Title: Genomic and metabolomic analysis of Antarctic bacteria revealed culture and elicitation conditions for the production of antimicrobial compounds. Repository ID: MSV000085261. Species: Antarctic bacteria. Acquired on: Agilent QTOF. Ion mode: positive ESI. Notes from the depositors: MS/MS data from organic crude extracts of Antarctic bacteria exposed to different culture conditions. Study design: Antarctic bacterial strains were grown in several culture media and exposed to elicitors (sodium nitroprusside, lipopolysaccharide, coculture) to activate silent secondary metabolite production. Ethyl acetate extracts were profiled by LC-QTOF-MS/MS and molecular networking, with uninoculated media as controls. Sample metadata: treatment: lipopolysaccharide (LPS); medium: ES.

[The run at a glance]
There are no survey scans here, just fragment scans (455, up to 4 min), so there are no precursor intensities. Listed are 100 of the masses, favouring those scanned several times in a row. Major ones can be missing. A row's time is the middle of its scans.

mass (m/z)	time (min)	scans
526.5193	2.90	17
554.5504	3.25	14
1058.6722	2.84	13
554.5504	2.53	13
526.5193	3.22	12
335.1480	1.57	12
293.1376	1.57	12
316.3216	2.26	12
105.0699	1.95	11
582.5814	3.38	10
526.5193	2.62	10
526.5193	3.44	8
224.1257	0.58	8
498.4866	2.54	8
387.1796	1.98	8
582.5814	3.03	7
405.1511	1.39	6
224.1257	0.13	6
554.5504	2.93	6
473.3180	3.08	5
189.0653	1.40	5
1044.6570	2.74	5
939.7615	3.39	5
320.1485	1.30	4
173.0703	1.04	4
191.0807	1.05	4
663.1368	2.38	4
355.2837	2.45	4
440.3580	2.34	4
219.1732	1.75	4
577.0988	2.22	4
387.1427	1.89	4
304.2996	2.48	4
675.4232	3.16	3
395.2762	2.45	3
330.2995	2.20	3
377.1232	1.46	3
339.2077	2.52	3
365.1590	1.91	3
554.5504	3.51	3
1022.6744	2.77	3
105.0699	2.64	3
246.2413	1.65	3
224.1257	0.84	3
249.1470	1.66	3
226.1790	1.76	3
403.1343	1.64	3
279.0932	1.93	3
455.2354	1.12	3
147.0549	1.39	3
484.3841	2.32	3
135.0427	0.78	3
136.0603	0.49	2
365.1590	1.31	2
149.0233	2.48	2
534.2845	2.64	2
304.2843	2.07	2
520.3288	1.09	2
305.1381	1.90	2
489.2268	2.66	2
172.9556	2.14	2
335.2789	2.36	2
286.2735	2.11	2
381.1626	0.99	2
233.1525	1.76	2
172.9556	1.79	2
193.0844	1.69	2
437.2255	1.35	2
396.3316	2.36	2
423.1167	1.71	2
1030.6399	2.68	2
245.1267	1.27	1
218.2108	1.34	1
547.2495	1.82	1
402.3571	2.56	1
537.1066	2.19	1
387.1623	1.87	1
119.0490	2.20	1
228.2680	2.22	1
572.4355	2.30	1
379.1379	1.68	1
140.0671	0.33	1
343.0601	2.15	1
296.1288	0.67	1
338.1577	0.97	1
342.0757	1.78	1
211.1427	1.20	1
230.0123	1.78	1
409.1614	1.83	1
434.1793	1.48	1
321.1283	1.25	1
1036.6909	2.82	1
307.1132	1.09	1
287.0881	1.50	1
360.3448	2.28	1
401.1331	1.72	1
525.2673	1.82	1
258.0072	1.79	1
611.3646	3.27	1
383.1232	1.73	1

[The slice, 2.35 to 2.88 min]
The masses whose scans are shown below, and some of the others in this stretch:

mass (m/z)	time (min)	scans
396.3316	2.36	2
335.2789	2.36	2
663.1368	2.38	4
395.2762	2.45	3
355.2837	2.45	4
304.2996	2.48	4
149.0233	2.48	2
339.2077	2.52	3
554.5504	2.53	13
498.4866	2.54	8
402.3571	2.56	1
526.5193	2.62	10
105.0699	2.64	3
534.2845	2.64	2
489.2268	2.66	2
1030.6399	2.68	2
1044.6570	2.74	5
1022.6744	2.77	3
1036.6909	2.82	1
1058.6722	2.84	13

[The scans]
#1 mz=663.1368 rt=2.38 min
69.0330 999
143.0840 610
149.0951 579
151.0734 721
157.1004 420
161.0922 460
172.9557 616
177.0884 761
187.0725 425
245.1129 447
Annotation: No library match. Ranked ion formulas (unconfirmed): C24H32NaO20+, score 0.15.

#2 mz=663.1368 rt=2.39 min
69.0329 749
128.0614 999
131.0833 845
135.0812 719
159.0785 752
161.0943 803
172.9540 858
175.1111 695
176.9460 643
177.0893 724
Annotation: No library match. No confident formula.

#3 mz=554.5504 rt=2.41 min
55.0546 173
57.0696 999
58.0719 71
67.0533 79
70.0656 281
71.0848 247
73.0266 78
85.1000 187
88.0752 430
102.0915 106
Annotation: Tentative composition C35H72NO3+.
Annotated peaks: 55.0546 = C4H7+ | 57.0696 = C4H9+ | 67.0533 = C5H7+ | 71.0848 = C5H11+ | 73.0266 = C3H5O2+ | 85.1000 = C6H13+

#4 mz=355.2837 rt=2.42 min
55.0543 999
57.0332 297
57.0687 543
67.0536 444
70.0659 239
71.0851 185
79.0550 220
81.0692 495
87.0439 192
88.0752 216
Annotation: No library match. Ranked ion formulas (unconfirmed): C22H35N4+, score 0.08. Fragments with one fitting formula: 88.0752 C4H10NO+, 87.0439 C4H7O2+, 79.0550 C6H7+, 71.0851 C5H11+, 70.0659 C4H8N+, 57.0687 C4H9+, 57.0332 C3H5O+, 55.0543 C4H7+.

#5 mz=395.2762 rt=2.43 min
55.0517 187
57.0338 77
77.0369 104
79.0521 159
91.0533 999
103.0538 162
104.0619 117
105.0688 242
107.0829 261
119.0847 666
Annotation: Likely formula C23H38O5 ([M+H]+, ion C23H39O5+). This scan alone may not settle the call.
Ranked candidates for C23H38O5 [M+H]+: Gemeprost, CCCCC(C)(C)C(O)C=CC1C(O)CC(=O)C1CCCCC=CC(=O)OC (0.18) | none of these (0.82)
Annotated peaks: 57.0338 = C3H5O+ | 77.0369 = C6H5+ | 91.0533 = C7H7+ | 103.0538 = C8H7+ | 105.0688 = C8H9+ | 119.0847 = C9H11+

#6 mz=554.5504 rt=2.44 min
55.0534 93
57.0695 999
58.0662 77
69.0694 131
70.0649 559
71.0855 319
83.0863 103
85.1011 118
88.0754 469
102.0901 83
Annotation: Tentative composition C35H72NO3+.
Annotated peaks: 55.0534 = C4H7+ | 57.0695 = C4H9+ | 69.0694 = C5H9+ | 71.0855 = C5H11+ | 83.0863 = C6H11+ | 85.1011 = C6H13+

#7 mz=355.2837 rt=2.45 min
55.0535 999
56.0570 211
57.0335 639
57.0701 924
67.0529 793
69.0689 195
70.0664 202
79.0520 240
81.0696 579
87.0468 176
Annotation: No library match. No confident formula. Fragments with one fitting formula: 70.0664 C4H8N+, 69.0689 C5H9+, 57.0701 C4H9+, 57.0335 C3H5O+, 55.0535 C4H7+.

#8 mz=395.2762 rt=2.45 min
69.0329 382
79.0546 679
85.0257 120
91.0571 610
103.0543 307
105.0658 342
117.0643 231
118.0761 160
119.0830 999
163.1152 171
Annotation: Tentative composition C23H39O5+. This scan alone may not settle the call. Much of the strong signal is not assigned to this ion.

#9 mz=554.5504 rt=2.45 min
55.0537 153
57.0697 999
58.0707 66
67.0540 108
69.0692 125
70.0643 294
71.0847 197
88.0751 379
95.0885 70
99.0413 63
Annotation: Tentative composition C35H72NO3+.
Annotated peaks: 55.0537 = C4H7+ | 57.0697 = C4H9+ | 67.0540 = C5H7+ | 69.0692 = C5H9+ | 71.0847 = C5H11+

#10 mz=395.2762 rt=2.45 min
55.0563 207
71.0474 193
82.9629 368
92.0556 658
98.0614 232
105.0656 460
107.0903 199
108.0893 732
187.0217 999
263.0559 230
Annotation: Tentative composition C23H39O5+. This scan alone may not settle the call. Much of the strong signal is not assigned to this ion.

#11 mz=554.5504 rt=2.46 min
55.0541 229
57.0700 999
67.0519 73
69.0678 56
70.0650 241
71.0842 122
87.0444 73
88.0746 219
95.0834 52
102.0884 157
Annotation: Tentative composition C35H72NO3+.
Annotated peaks: 55.0541 = C4H7+ | 57.0700 = C4H9+ | 71.0842 = C5H11+ | 87.0444 = C4H7O2+

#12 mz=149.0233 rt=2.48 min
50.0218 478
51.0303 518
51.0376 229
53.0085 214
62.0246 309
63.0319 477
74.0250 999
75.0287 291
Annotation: Tentative composition C8H5O3+. Much of the strong signal is not assigned to this ion.

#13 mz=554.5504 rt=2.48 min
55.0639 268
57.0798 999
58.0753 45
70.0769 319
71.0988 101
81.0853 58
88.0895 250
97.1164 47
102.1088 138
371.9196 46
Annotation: Tentative composition C35H72NO3+. This scan alone may not settle the call. Much of the strong signal is not assigned to this ion.

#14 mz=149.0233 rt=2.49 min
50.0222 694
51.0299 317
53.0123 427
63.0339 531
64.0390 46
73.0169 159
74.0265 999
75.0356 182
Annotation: Tentative composition C8H5O3+. Much of the strong signal is not assigned to this ion.

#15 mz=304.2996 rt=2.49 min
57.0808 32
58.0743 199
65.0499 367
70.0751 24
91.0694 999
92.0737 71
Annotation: Composition C21H38N+; not identified further. Much of the strong signal is not assigned to this ion.

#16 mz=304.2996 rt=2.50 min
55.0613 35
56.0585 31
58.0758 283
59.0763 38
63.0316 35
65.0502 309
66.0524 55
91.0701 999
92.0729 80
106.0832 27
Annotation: Composition C21H38N+; not identified further. Much of the strong signal is not assigned to this ion.

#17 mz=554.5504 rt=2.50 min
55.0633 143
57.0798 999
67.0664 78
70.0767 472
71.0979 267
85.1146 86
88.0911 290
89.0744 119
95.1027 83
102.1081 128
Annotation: Tentative composition C35H72NO3+. This scan alone may not settle the call. Much of the strong signal is not assigned to this ion.

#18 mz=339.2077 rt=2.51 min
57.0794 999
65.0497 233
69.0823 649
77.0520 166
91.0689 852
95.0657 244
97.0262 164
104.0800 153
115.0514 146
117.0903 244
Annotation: Tentative composition C21H27N2O2+. This scan alone may not settle the call. Much of the strong signal is not assigned to this ion.

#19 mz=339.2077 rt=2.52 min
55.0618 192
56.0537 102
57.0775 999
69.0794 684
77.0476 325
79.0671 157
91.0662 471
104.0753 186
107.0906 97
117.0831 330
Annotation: Tentative composition C21H27N2O2+. This scan alone may not settle the call. Much of the strong signal is not assigned to this ion.

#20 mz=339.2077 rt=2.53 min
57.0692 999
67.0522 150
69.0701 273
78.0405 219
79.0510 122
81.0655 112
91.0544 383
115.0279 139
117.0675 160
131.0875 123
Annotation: Tentative composition C21H27N2O2+. This scan alone may not settle the call.
Annotated peaks: 57.0692 = C4H9+ | 69.0701 = C5H9+ | 91.0544 = C7H7+

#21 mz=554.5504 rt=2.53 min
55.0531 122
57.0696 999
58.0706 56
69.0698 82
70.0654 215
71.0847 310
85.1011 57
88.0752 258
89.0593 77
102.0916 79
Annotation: Tentative composition C35H72NO3+.
Annotated peaks: 55.0531 = C4H7+ | 57.0696 = C4H9+ | 69.0698 = C5H9+ | 71.0847 = C5H11+ | 85.1011 = C6H13+

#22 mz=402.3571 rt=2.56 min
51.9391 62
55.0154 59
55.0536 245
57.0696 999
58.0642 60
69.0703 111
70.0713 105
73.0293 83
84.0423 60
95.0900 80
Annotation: Tentative composition C23H48NO4+.
Annotated peaks: 55.0536 = C4H7+ | 57.0696 = C4H9+ | 69.0703 = C5H9+ | 73.0293 = C3H5O2+

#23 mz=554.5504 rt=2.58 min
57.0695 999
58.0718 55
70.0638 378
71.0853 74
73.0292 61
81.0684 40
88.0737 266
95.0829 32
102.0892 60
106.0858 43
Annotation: Tentative composition C35H72NO3+.
Annotated peaks: 57.0695 = C4H9+ | 71.0853 = C5H11+ | 73.0292 = C3H5O2+

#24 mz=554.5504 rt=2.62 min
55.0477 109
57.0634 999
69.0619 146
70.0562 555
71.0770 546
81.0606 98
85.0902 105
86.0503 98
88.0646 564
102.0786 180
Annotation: Tentative composition C35H72NO3+. This scan alone may not settle the call. Much of the strong signal is not assigned to this ion.

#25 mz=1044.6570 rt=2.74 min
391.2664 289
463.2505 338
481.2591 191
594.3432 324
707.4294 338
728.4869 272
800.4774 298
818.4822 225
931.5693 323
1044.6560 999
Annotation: Tentative composition C52H91N7NaO13+.
Ranked candidates for C52H91N7O13 [M+Na]+: CCC(C)CCCCCCCC1CC(=O)NC(CCC(=O)O)C(=O)NC(CC(C)C)C(=O)NC(CC(C)C)C(=O)NC(C(C)C)C(=O)NC(CC(=O)O)C(=O)NC(CC(C)C)C(=O)NC(CC(C)C)C(=O)O1 (0.06) | CCC(C)C1NC(=O)C(CC(C)C)NC(=O)C(CC(=O)O)NC(=O)C(C(C)C)NC(=O)C(CC(C)C)NC(=O)C(CC(C)C)NC(=O)C(CCC(=O)O)NC(=O)CC(CCCCCCCCC(C)C)OC1=O (0.06) | Surfactin B, CC(C)CCCCCCCCC1CC(=O)NC(CCC(=O)O)C(=O)NC(CC(C)C)C(=O)NC(CC(C)C)C(=O)NC(C(C)C)C(=O)NC(CC(=O)O)C(=O)NC(CC(C)C)C(=O)NC(CC(C)C)C(=O)O1 (0.04) | none of these (0.84)

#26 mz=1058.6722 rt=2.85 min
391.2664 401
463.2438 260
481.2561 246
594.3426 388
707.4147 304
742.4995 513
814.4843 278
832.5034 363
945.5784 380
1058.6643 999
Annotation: Likely formula C53H93N7O13 ([M+Na]+, ion C53H93N7NaO13+). Class: Peptidomimetics.

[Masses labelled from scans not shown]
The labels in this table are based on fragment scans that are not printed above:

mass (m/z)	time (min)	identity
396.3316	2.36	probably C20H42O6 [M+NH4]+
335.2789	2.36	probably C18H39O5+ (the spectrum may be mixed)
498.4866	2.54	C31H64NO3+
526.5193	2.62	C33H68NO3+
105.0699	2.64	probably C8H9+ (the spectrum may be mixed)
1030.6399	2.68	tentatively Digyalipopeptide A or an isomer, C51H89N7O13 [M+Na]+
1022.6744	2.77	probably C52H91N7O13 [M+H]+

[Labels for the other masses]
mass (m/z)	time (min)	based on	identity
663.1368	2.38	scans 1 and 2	unassigned
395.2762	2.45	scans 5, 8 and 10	probably C23H38O5 [M+H]+
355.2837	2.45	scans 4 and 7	unassigned
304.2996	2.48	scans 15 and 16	probably C21H38N+ (the spectrum may be mixed)
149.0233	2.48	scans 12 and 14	tentatively C8H5O3+ (the spectrum may be mixed)
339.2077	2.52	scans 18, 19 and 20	tentatively C21H27N2O2+ (the spectrum may be mixed)
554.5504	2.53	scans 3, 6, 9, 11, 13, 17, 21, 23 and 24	tentatively C35H72NO3+
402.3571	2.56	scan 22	tentatively C23H48NO4+
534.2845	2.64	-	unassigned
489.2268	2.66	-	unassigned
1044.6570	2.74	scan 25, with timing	probably [M+Na]+ of the molecule that gives 1022.6744 (C52H91N7O13)
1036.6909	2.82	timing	probably [M+H]+ of the molecule that gives 1058.6722 (C53H93N7O13)
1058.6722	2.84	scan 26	probably C53H93N7O13 [M+Na]+

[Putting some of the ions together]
- At 2.77 min, 2 masses probably come from one molecule, C52H91N7O13: 1022.6744 [M+H]+ and 1044.6570 [M+Na]+.
- At 2.84 min, 2 masses probably come from one molecule, C53H93N7O13: 1058.6722 [M+Na]+ and 1036.6909 [M+H]+.